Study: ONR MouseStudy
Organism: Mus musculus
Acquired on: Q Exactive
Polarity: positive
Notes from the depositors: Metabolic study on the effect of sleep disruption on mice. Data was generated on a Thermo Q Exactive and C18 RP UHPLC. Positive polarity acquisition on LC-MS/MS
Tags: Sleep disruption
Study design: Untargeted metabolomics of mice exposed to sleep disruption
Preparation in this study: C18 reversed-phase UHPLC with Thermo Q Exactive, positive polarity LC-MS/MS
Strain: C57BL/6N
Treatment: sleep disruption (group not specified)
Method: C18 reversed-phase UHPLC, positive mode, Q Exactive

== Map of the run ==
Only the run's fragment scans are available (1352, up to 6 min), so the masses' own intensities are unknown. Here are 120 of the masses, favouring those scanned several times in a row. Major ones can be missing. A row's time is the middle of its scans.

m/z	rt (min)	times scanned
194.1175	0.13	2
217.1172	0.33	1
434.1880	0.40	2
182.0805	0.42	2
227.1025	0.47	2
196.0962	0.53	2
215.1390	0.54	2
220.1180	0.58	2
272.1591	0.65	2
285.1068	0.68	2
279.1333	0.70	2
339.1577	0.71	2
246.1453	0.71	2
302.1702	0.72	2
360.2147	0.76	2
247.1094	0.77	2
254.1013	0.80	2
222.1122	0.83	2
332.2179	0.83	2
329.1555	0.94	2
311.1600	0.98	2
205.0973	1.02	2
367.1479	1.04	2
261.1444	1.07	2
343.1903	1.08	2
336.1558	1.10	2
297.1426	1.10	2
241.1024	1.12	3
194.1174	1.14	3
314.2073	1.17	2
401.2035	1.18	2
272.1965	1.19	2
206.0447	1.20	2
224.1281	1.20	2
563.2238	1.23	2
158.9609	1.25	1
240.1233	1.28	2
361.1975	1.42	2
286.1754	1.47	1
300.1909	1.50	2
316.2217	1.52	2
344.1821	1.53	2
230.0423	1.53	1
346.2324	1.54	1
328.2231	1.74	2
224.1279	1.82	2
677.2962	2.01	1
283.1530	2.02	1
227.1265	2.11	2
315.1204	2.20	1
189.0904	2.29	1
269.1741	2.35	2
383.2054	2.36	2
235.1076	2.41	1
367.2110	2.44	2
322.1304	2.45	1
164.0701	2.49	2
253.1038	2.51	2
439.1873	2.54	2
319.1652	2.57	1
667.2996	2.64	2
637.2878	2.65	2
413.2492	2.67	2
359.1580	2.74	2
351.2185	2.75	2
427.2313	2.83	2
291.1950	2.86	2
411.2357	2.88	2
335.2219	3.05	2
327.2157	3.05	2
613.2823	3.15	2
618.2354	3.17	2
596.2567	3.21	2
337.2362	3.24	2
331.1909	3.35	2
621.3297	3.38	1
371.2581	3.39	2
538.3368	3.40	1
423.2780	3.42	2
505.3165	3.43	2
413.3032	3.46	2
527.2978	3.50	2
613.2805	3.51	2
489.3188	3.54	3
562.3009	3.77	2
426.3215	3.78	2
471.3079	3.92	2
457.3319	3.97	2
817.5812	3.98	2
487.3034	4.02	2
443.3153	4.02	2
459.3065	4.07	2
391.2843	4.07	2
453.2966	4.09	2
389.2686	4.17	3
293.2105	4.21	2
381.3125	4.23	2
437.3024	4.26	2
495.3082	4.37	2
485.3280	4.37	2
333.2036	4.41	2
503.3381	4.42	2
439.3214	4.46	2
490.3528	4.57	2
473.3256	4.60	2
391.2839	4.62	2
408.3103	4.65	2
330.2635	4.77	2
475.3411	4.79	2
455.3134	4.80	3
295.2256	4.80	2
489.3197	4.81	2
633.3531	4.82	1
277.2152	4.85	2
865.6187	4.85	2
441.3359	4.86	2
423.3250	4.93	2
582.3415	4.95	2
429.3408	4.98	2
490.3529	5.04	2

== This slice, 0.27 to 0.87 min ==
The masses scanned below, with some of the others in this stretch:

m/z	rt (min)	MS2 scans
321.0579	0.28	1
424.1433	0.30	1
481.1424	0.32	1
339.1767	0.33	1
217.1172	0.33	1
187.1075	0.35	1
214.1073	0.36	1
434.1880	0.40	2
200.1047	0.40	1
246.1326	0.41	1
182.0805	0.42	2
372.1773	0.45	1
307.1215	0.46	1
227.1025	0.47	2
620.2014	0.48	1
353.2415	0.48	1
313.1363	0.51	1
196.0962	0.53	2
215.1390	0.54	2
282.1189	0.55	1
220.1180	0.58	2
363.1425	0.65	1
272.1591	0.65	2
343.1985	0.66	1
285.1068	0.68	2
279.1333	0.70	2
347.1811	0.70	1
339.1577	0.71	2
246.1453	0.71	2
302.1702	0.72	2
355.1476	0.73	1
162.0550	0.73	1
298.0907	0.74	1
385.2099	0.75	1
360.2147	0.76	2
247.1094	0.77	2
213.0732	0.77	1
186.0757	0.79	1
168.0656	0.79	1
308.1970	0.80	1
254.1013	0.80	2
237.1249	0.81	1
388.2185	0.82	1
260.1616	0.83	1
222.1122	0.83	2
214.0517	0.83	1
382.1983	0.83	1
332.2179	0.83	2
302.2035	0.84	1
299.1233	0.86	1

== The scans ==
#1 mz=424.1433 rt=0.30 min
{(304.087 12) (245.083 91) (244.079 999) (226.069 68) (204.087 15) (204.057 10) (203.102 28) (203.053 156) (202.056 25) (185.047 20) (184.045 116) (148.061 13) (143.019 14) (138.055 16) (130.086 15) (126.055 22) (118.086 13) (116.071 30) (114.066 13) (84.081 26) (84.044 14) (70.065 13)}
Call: Tentative composition C14H27NNaO12+. This ion alone may not settle the call. (p = 0.60).
Peak assignments: 184.045 = C4H10NO7+ | 203.053 = C6H12NaO6+ | 226.069 = C8H13NNaO5+ loss of C6H14O7 | 244.079 = C8H15NNaO6+ loss of C6H12O6

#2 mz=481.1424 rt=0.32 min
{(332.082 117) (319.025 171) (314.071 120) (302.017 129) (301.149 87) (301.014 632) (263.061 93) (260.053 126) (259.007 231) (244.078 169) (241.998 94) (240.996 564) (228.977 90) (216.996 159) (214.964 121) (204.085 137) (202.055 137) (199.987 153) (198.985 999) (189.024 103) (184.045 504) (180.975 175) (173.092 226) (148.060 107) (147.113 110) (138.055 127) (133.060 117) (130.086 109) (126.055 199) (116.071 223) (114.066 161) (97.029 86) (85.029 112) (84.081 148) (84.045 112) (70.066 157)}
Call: Fragments with one fitting formula: 173.092 C7H13N2O3+, 147.113 C6H15N2O2+, 138.055 C7H8NO2+, 130.086 C6H12NO2+, 126.055 C6H8NO2+, 116.071 C5H10NO2+, 114.066 C4H8N3O+, 97.029 C5H5O2+, 85.029 C4H5O2+, 84.081 C5H10N+, 84.045 C4H6NO+, 70.066 C4H8N+. No confident formula. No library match.

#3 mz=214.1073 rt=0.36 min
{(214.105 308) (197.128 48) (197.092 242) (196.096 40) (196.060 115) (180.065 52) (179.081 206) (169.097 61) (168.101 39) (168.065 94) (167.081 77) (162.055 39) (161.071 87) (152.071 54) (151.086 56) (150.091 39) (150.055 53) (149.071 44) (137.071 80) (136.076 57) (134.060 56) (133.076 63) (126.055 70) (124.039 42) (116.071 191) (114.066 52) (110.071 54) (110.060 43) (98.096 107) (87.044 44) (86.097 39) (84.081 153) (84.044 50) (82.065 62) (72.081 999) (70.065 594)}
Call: C10H16NO4+; most likely C10H15NO4 as [M+H]+. No structure assigned. (p = 0.89).
Peak assignments: 70.065 = C4H8N+ loss of C6H8O4 | 72.081 = C4H10N+ loss of C6H6O4 | 82.065 = C5H8N+ loss of C5H8O4 | 84.044 = C4H6NO+ loss of C6H10O3 | 84.081 = C5H10N+ loss of C5H6O4 | 87.044 = C4H7O2+ loss of C6H9NO2 | 98.096 = C6H12N+ loss of C4H4O4 | 110.060 = C6H8NO+ loss of C4H8O3 | 116.071 = C5H10NO2+ loss of C5H6O2 | 124.039 = C6H6NO2+ loss of C4H10O2 | 126.055 = C6H8NO2+ loss of C4H8O2 | 134.060 = C8H8NO+ | 136.076 = C8H10NO+ loss of C2H6O3 | 150.055 = C8H8NO2+ | 152.071 = C8H10NO2+ loss of C2H6O2 | 168.065 = C8H10NO3+ loss of C2H6O | 180.065 = C9H10NO3+ | 214.105 = C10H16NO4+ precursor

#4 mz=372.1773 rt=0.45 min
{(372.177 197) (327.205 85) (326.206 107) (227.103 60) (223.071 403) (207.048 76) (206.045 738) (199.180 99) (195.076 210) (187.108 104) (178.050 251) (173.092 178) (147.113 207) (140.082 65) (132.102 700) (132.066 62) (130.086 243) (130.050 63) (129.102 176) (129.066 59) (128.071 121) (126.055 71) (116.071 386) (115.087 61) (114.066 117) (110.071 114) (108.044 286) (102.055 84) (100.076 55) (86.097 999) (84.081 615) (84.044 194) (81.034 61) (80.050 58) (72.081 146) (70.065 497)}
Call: Fragments with one fitting formula: 173.092 C7H13N2O3+, 147.113 C6H15N2O2+, 140.082 C6H10N3O+, 132.102 C6H14NO2+, 132.066 C5H10NO3+, 130.086 C6H12NO2+, 130.050 C5H8NO3+, 129.066 C5H9N2O2+, 128.071 C6H10NO2+, 126.055 C6H8NO2+, 116.071 C5H10NO2+, 115.087 C5H11N2O+, 102.055 C4H8NO2+, 100.076 C5H10NO+, 86.097 C5H12N+, 84.081 C5H10N+, 84.044 C4H6NO+, 81.034 C5H5O+, 80.050 C5H6N+, 72.081 C4H10N+, 70.065 C4H8N+. No confident formula. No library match.

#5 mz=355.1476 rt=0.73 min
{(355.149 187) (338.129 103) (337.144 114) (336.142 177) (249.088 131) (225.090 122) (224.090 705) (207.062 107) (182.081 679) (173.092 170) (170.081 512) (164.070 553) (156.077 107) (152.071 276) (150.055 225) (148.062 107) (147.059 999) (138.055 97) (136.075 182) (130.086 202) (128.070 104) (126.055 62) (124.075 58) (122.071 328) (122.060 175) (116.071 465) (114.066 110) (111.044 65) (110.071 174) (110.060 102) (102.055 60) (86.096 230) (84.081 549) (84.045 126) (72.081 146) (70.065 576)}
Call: Tentative composition C16H23N2O7+. A better scan would help confirm this. (p = 0.66).
Peak assignments: 70.065 = C4H8N+ | 72.081 = C4H10N+ | 84.045 = C4H6NO+ | 84.081 = C5H10N+ | 86.096 = C5H12N+ | 102.055 = C4H8NO2+ | 110.060 = C6H8NO+ | 111.044 = C6H7O2+ | 116.071 = C5H10NO2+ | 122.060 = C7H8NO+ | 126.055 = C6H8NO2+ | 128.070 = C6H10NO2+ | 130.086 = C6H12NO2+ | 136.075 = C8H10NO+ | 138.055 = C7H8NO2+ | 150.055 = C8H8NO2+ | 152.071 = C8H10NO2+ | 164.070 = C9H10NO2+ loss of C7H13NO5 | 170.081 = C8H12NO3+ loss of C8H11NO4 | 173.092 = C7H13N2O3+ loss of C9H10O4 | 182.081 = C9H12NO3+ loss of C7H11NO4 | 207.062 = C6H11N2O6+ loss of C10H12O | 225.090 = C15H13O2+ | 249.088 = C12H13N2O4+ loss of C4H10O3 | 355.149 = C16H23N2O7+ precursor

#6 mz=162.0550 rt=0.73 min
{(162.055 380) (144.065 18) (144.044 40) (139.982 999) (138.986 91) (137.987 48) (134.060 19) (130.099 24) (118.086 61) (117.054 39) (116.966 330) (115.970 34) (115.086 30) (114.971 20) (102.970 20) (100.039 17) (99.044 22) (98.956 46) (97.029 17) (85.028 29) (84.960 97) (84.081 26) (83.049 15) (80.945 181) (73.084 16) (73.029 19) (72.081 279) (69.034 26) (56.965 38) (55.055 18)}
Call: Ion formula C9H8NO2+; adduct and structure open. A better scan would help confirm this. Much of the strong signal is not assigned to this ion.

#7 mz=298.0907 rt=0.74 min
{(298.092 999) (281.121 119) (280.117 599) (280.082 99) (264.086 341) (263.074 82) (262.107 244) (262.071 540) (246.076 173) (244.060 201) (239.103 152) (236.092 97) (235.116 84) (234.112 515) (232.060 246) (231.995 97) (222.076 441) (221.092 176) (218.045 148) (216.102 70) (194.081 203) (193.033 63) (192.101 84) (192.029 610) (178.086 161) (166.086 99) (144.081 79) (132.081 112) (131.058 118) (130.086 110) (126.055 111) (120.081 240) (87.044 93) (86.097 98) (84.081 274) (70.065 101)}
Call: C13H16NO7+; most likely C13H15NO7 as [M+H]+. No structure assigned. A better scan would help confirm this. (p = 0.75).
Peak assignments: 70.065 = C4H8N+ | 84.081 = C5H10N+ | 86.097 = C5H12N+ | 87.044 = C4H7O2+ | 120.081 = C8H10N+ loss of C5H6O7 | 126.055 = C6H8NO2+ loss of C7H8O5 | 130.086 = C6H12NO2+ loss of C7H4O5 | 132.081 = C9H10N+ loss of C4H6O7 | 144.081 = C10H10N+ loss of C3H6O7 | 166.086 = C9H12NO2+ loss of C4H4O5 | 178.086 = C10H12NO2+ loss of C3H4O5 | 192.029 = C9H6NO4+ loss of C4H10O3 | 192.101 = C11H14NO2+ loss of C2H2O5 | 194.081 = C10H12NO3+ loss of C3H4O4 | 218.045 = C11H8NO4+ | 222.076 = C11H12NO4+ loss of C2H4O3 | 232.060 = C12H10NO4+ | 236.092 = C12H14NO4+ loss of CH2O3 | 244.060 = C13H10NO4+ loss of 3 H2O | 262.071 = C13H12NO5+ loss of 2 H2O | 280.082 = C13H14NO6+ loss of H2O | 298.092 = C13H16NO7+ precursor

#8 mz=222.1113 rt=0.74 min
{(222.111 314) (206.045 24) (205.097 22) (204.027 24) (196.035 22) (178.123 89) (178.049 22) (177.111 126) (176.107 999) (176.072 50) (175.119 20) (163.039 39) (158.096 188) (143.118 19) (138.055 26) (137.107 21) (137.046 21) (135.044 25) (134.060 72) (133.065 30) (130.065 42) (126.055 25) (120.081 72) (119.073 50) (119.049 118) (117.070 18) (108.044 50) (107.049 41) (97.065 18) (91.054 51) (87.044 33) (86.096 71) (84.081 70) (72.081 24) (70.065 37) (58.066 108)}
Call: C12H16NO3+; most likely C12H15NO3 as [M+H]+. No structure assigned. (p = 0.89).
Peak assignments: 58.066 = C3H8N+ loss of C9H8O3 | 84.081 = C5H10N+ loss of C7H6O3 | 86.096 = C5H12N+ loss of C7H4O3 | 91.054 = C7H7+ loss of C5H9NO3 | 107.049 = C7H7O+ loss of C5H9NO2 | 108.044 = C6H6NO+ loss of C6H10O2 | 119.049 = C8H7O+ loss of C4H9NO2 | 120.081 = C8H10N+ loss of C4H6O3 | 130.065 = C9H8N+ loss of C3H8O3 | 134.060 = C8H8NO+ loss of C4H8O2 | 158.096 = C11H12N+ loss of CH2O2 + H2O | 176.107 = C11H14NO+ loss of CH2O2 | 178.123 = C11H16NO+ loss of CO2 | 222.111 = C12H16NO3+ precursor

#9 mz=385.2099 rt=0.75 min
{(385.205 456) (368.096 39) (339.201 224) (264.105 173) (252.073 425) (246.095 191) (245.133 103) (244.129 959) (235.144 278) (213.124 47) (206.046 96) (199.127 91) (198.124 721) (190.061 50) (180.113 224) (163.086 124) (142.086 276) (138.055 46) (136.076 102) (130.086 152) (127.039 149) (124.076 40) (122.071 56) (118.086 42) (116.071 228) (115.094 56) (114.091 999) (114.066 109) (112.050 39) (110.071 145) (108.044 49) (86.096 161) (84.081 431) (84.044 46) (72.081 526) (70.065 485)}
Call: Fragments with one fitting formula: 142.086 C7H12NO2+, 136.076 C8H10NO+, 122.071 C6H8N3+, 116.071 C5H10NO2+, 114.091 C6H12NO+, 114.066 C4H8N3O+, 110.071 C5H8N3+, 86.096 C5H12N+, 84.081 C5H10N+, 72.081 C4H10N+, 70.065 C4H8N+. No confident formula. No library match.

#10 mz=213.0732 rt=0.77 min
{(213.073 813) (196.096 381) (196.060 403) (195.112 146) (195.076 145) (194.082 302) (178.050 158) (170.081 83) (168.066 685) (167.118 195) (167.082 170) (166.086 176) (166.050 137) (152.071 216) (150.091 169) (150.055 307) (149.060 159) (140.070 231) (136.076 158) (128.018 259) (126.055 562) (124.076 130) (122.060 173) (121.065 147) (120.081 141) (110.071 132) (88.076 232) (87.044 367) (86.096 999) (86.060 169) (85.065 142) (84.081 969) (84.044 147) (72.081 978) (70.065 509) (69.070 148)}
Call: Fragments with one fitting formula: 168.066 C8H10NO3+, 136.076 C8H10NO+, 120.081 C8H10N+, 110.071 C5H8N3+, 87.044 C4H7O2+, 85.065 C5H9O+, 84.044 C4H6NO+, 70.065 C4H8N+, 69.070 C5H9+. Candidate ion formulas, none certain: C6H17N2O2S2+ 0.12. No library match.

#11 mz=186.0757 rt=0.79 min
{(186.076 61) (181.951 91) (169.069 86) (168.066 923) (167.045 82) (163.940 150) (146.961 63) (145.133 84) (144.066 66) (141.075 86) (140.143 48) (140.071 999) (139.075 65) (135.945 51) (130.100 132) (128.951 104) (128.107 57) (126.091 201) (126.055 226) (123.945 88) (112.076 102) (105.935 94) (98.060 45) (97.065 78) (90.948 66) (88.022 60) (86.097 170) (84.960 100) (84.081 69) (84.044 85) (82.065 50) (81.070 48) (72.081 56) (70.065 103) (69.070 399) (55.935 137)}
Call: C8H12NO4+; most likely C8H11NO4 as [M+H]+. No structure assigned. (p = 0.86).
Peak assignments: 69.070 = C5H9+ loss of C3H3NO4 | 70.065 = C4H8N+ loss of C4H4O4 | 72.081 = C4H10N+ loss of C4H2O4 | 81.070 = C6H9+ loss of C2H3NO4 | 82.065 = C5H8N+ loss of C3H4O4 | 84.044 = C4H6NO+ loss of C4H6O3 | 84.081 = C5H10N+ loss of C3H2O4 | 86.097 = C5H12N+ loss of C3O4 | 97.065 = C6H9O+ loss of C2H3NO3 | 98.060 = C5H8NO+ loss of C3H4O3 | 112.076 = C6H10NO+ loss of C2H2O3 | 126.055 = C6H8NO2+ loss of C2H4O2 | 140.071 = C7H10NO2+ loss of CH2O2 | 144.066 = C6H10NO3+ loss of C2H2O | 168.066 = C8H10NO3+ loss of H2O | 186.076 = C8H12NO4+ precursor

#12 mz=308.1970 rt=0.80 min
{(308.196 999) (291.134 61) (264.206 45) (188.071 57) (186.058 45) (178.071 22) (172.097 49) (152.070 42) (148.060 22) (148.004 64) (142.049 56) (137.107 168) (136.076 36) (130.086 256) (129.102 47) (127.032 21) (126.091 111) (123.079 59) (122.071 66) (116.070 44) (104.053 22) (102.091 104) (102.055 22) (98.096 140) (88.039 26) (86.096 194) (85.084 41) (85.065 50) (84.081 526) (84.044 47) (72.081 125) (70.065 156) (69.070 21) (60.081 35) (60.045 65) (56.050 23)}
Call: Tentative composition C16H26N3O3+. A better scan would help confirm this. (p = 0.76).
Peak assignments: 56.050 = C3H6N+ | 60.045 = C2H6NO+ | 60.081 = C3H10N+ | 69.070 = C5H9+ | 70.065 = C4H8N+ | 72.081 = C4H10N+ | 84.044 = C4H6NO+ | 84.081 = C5H10N+ | 85.065 = C5H9O+ | 86.096 = C5H12N+ | 88.039 = C3H6NO2+ | 98.096 = C6H12N+ | 102.055 = C4H8NO2+ | 102.091 = C5H12NO+ | 116.070 = C5H10NO2+ loss of C11H16N2O | 122.071 = C6H8N3+ loss of C10H18O3 | 123.079 = C6H9N3+• | 126.091 = C7H12NO+ loss of C9H14N2O2 | 129.102 = C6H13N2O+ loss of C10H13NO2 | 130.086 = C6H12NO2+ loss of C10H14N2O | 136.076 = C8H10NO+ loss of C8H16N2O2 | 137.107 = C8H13N2+ loss of C8H13NO3 | 142.049 = C6H8NO3+ loss of C10H18N2 | 152.070 = C8H10NO2+ loss of C8H16N2O | 172.097 = C8H14NO3+ loss of C8H12N2 | 264.206 = C15H26N3O+ loss of CO2 | 308.196 = C16H26N3O3+ precursor

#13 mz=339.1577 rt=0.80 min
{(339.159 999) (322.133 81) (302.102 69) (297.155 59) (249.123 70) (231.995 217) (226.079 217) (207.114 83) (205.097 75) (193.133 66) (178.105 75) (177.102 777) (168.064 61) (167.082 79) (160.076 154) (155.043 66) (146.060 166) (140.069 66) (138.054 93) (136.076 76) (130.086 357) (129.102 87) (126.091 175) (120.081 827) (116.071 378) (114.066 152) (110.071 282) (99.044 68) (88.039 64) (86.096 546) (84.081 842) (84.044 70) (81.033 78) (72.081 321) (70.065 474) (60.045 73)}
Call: Fragments with one fitting formula: 136.076 C8H10NO+, 129.102 C6H13N2O+, 126.091 C7H12NO+, 120.081 C8H10N+, 116.071 C5H10NO2+, 114.066 C4H8N3O+, 99.044 C5H7O2+, 88.039 C3H6NO2+, 86.096 C5H12N+, 84.081 C5H10N+, 84.044 C4H6NO+, 72.081 C4H10N+, 70.065 C4H8N+, 60.045 C2H6NO+. Candidate ion formulas, none certain: C16H24ClN4O2+ 0.21. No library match.

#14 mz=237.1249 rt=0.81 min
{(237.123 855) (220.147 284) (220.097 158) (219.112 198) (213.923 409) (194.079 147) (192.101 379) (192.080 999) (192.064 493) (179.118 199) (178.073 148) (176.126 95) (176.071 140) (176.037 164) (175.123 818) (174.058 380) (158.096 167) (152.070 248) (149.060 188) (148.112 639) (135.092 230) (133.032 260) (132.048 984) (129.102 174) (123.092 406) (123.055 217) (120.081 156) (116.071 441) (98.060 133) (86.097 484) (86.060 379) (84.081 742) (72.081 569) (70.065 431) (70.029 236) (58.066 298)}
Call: Tentative composition C12H17N2O3+. (p = 0.83).
Peak assignments: 58.066 = C3H8N+ loss of C9H9NO3 | 70.029 = C3H4NO+ loss of C9H13NO2 | 70.065 = C4H8N+ loss of C8H9NO3 | 72.081 = C4H10N+ loss of C8H7NO3 | 84.081 = C5H10N+ loss of C7H7NO3 | 86.060 = C4H8NO+ loss of C8H9NO2 | 86.097 = C5H12N+ loss of C7H5NO3 | 98.060 = C5H8NO+ loss of C7H9NO2 | 116.071 = C5H10NO2+ loss of C7H7NO | 120.081 = C8H10N+ loss of C4H7NO3 | 123.055 = C6H7N2O+ loss of C6H10O2 | 123.092 = C7H11N2+ loss of C5H6O3 | 129.102 = C6H13N2O+ loss of C6H4O2 | 135.092 = C8H11N2+ loss of C4H6O3 | 148.112 = C10H14N+ loss of C2H3NO3 | 149.060 = C9H9O2+ loss of C3H8N2O | 152.070 = C8H10NO2+ loss of C4H7NO | 158.096 = C11H12N+ loss of CH5NO3 | 175.123 = C11H15N2+ loss of CH2O3 | 176.071 = C10H10NO2+ loss of C2H7NO | 178.073 = C9H10N2O2+• | 179.118 = C10H15N2O+ loss of C2H2O2 | 219.112 = C12H15N2O2+ loss of H2O | 220.097 = C12H14NO3+ loss of NH3 | 237.123 = C12H17N2O3+ precursor

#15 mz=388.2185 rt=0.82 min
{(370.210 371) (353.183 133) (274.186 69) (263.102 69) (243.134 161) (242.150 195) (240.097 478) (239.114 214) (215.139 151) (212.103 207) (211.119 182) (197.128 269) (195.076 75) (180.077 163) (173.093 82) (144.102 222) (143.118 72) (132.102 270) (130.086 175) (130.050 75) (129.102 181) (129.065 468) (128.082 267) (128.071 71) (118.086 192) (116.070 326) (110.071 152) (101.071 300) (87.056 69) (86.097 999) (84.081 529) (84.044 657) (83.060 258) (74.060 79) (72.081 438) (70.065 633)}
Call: Tentative composition C16H30N5O6+. (p = 0.56).
Peak assignments: 70.065 = C4H8N+ | 72.081 = C4H10N+ | 74.060 = C3H8NO+ | 83.060 = C4H7N2+ | 84.044 = C4H6NO+ | 84.081 = C5H10N+ | 86.097 = C5H12N+ | 87.056 = C3H7N2O+ | 101.071 = C4H9N2O+ | 110.071 = C5H8N3+ | 116.070 = C5H10NO2+ | 118.086 = C5H12NO2+ | 128.071 = C6H10NO2+ | 128.082 = C5H10N3O+ | 129.065 = C5H9N2O2+ | 129.102 = C6H13N2O+ | 130.050 = C5H8NO3+ | 130.086 = C6H12NO2+ | 132.102 = C6H14NO2+ | 143.118 = C7H15N2O+ | 144.102 = C7H14NO2+ | 173.093 = C7H13N2O3+ | 180.077 = C8H10N3O2+ | 195.076 = C9H11N2O3+ loss of C7H19N3O3 | 197.128 = C10H17N2O2+ loss of C6H13N3O4 | 211.119 = C9H15N4O2+ loss of C7H15NO4 | 212.103 = C9H14N3O3+ loss of C7H16N2O3 | 215.139 = C10H19N2O3+ loss of C6H11N3O3 | 239.114 = C10H15N4O3+ loss of C6H15NO3 | 240.097 = C10H14N3O4+ loss of C6H16N2O2 | 242.150 = C11H20N3O3+ loss of C5H10N2O3 | 243.134 = C11H19N2O4+ loss of C5H11N3O2 | 263.102 = C13H15N2O4+ | 274.186 = C11H24N5O3+ loss of C5H6O3 | 353.183 = C16H25N4O5+ loss of H2O + NH3 | 370.210 = C16H28N5O5+ loss of H2O

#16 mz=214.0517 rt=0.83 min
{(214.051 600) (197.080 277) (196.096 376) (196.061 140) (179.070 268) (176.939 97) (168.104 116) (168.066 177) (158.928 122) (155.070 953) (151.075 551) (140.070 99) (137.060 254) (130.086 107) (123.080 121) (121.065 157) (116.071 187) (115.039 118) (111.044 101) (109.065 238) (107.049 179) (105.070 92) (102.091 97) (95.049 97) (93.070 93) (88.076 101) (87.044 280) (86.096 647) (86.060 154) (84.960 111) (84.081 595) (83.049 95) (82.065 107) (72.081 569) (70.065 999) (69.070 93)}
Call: Fragments with one fitting formula: 168.066 C8H10NO3+, 116.071 C5H10NO2+, 115.039 C5H7O3+, 111.044 C6H7O2+, 109.065 C7H9O+, 105.070 C8H9+, 95.049 C6H7O+, 93.070 C7H9+, 88.076 C4H10NO+, 87.044 C4H7O2+, 86.060 C4H8NO+, 84.081 C5H10N+, 83.049 C5H7O+, 82.065 C5H8N+, 72.081 C4H10N+, 70.065 C4H8N+, 69.070 C5H9+. No confident formula. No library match.

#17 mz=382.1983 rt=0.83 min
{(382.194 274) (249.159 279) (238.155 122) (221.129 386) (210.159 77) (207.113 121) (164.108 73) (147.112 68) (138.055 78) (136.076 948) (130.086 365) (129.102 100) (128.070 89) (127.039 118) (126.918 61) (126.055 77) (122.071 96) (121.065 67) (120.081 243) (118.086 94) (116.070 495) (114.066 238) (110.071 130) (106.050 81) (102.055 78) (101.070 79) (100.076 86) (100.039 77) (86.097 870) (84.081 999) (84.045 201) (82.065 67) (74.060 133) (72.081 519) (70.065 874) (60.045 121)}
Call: Tentative composition C18H28N3O6+. (p = 0.74).
Peak assignments: 60.045 = C2H6NO+ | 70.065 = C4H8N+ | 72.081 = C4H10N+ | 74.060 = C3H8NO+ | 82.065 = C5H8N+ | 84.045 = C4H6NO+ | 84.081 = C5H10N+ | 86.097 = C5H12N+ | 100.039 = C4H6NO2+ | 100.076 = C5H10NO+ | 101.070 = C4H9N2O+ | 102.055 = C4H8NO2+ | 106.050 = C3H8NO3+ | 110.071 = C5H8N3+ | 114.066 = C4H8N3O+ | 116.070 = C5H10NO2+ | 118.086 = C5H12NO2+ | 120.081 = C8H10N+ | 121.065 = C8H9O+ | 122.071 = C6H8N3+ | 126.055 = C6H8NO2+ | 127.039 = C6H7O3+ | 128.070 = C6H10NO2+ | 129.102 = C6H13N2O+ | 130.086 = C6H12NO2+ | 136.076 = C8H10NO+ | 138.055 = C7H8NO2+ | 147.112 = C6H15N2O2+ | 164.108 = C10H14NO+ | 207.113 = C11H15N2O2+ loss of C7H13NO4 | 210.159 = C11H20N3O+ loss of C7H8O5 | 221.129 = C12H17N2O2+ loss of C6H11NO4 | 238.155 = C12H20N3O2+ loss of C6H8O4 | 249.159 = C14H21N2O2+ loss of C4H7NO4 | 382.194 = C18H28N3O6+ precursor

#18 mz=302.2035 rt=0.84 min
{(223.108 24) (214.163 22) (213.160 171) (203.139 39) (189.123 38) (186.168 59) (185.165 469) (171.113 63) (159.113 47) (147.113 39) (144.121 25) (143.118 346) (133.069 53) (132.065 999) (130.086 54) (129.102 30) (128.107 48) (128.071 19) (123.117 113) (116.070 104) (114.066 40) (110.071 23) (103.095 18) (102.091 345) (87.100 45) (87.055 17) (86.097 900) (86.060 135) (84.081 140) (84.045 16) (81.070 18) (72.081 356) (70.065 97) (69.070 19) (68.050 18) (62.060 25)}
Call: Fragments with one fitting formula: 102.091 C5H12NO+, 86.097 C5H12N+, 86.060 C4H8NO+, 84.081 C5H10N+, 72.081 C4H10N+, 70.065 C4H8N+. No confident formula. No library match.

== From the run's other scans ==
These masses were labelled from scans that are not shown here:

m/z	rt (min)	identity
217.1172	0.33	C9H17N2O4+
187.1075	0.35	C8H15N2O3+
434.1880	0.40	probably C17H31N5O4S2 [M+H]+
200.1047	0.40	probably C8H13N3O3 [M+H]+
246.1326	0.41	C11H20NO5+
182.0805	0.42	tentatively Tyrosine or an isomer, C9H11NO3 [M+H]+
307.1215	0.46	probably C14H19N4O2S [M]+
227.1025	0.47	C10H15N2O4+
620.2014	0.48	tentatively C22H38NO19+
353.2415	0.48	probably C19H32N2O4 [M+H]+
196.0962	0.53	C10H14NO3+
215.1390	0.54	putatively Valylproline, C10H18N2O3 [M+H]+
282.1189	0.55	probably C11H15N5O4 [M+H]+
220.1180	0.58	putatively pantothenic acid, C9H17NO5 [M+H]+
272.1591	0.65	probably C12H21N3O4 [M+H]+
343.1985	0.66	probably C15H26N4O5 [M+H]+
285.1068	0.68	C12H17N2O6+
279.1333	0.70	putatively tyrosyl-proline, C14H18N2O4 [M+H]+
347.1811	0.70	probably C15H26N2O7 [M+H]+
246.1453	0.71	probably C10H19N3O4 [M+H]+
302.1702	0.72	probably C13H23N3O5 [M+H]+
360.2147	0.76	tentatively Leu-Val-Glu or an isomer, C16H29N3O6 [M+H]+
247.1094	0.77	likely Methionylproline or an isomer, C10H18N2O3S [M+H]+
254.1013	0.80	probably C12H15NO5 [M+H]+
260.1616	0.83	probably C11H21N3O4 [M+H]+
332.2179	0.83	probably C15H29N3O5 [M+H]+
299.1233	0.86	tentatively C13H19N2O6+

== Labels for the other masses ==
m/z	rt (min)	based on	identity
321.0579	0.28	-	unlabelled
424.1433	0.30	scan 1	tentatively C14H27NNaO12+
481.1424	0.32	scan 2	unlabelled
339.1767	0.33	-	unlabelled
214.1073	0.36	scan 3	probably C10H15NO4 [M+H]+
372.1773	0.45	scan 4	unlabelled
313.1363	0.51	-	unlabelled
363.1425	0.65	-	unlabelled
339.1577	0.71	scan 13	unlabelled
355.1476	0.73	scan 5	tentatively C16H23N2O7+
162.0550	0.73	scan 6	probably C9H8NO2+ (the spectrum may be mixed)
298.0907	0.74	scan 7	probably C13H15NO7 [M+H]+
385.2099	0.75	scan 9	unlabelled
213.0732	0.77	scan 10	unlabelled
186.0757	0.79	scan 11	probably C8H11NO4 [M+H]+
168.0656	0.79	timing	probably [M+H-H2O]+ of the molecule that gives 186.0757 (C8H11NO4)
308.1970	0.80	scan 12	tentatively C16H26N3O3+
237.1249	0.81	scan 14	tentatively C12H17N2O3+
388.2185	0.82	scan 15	tentatively C16H30N5O6+
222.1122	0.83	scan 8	probably C12H15NO3 [M+H]+
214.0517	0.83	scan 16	unlabelled
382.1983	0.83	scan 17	tentatively C18H28N3O6+
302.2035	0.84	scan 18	unlabelled

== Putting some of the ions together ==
- At 0.79 min, 2 masses probably come from one molecule, C8H11NO4: 186.0757 [M+H]+ and 168.0656 [M+H-H2O]+.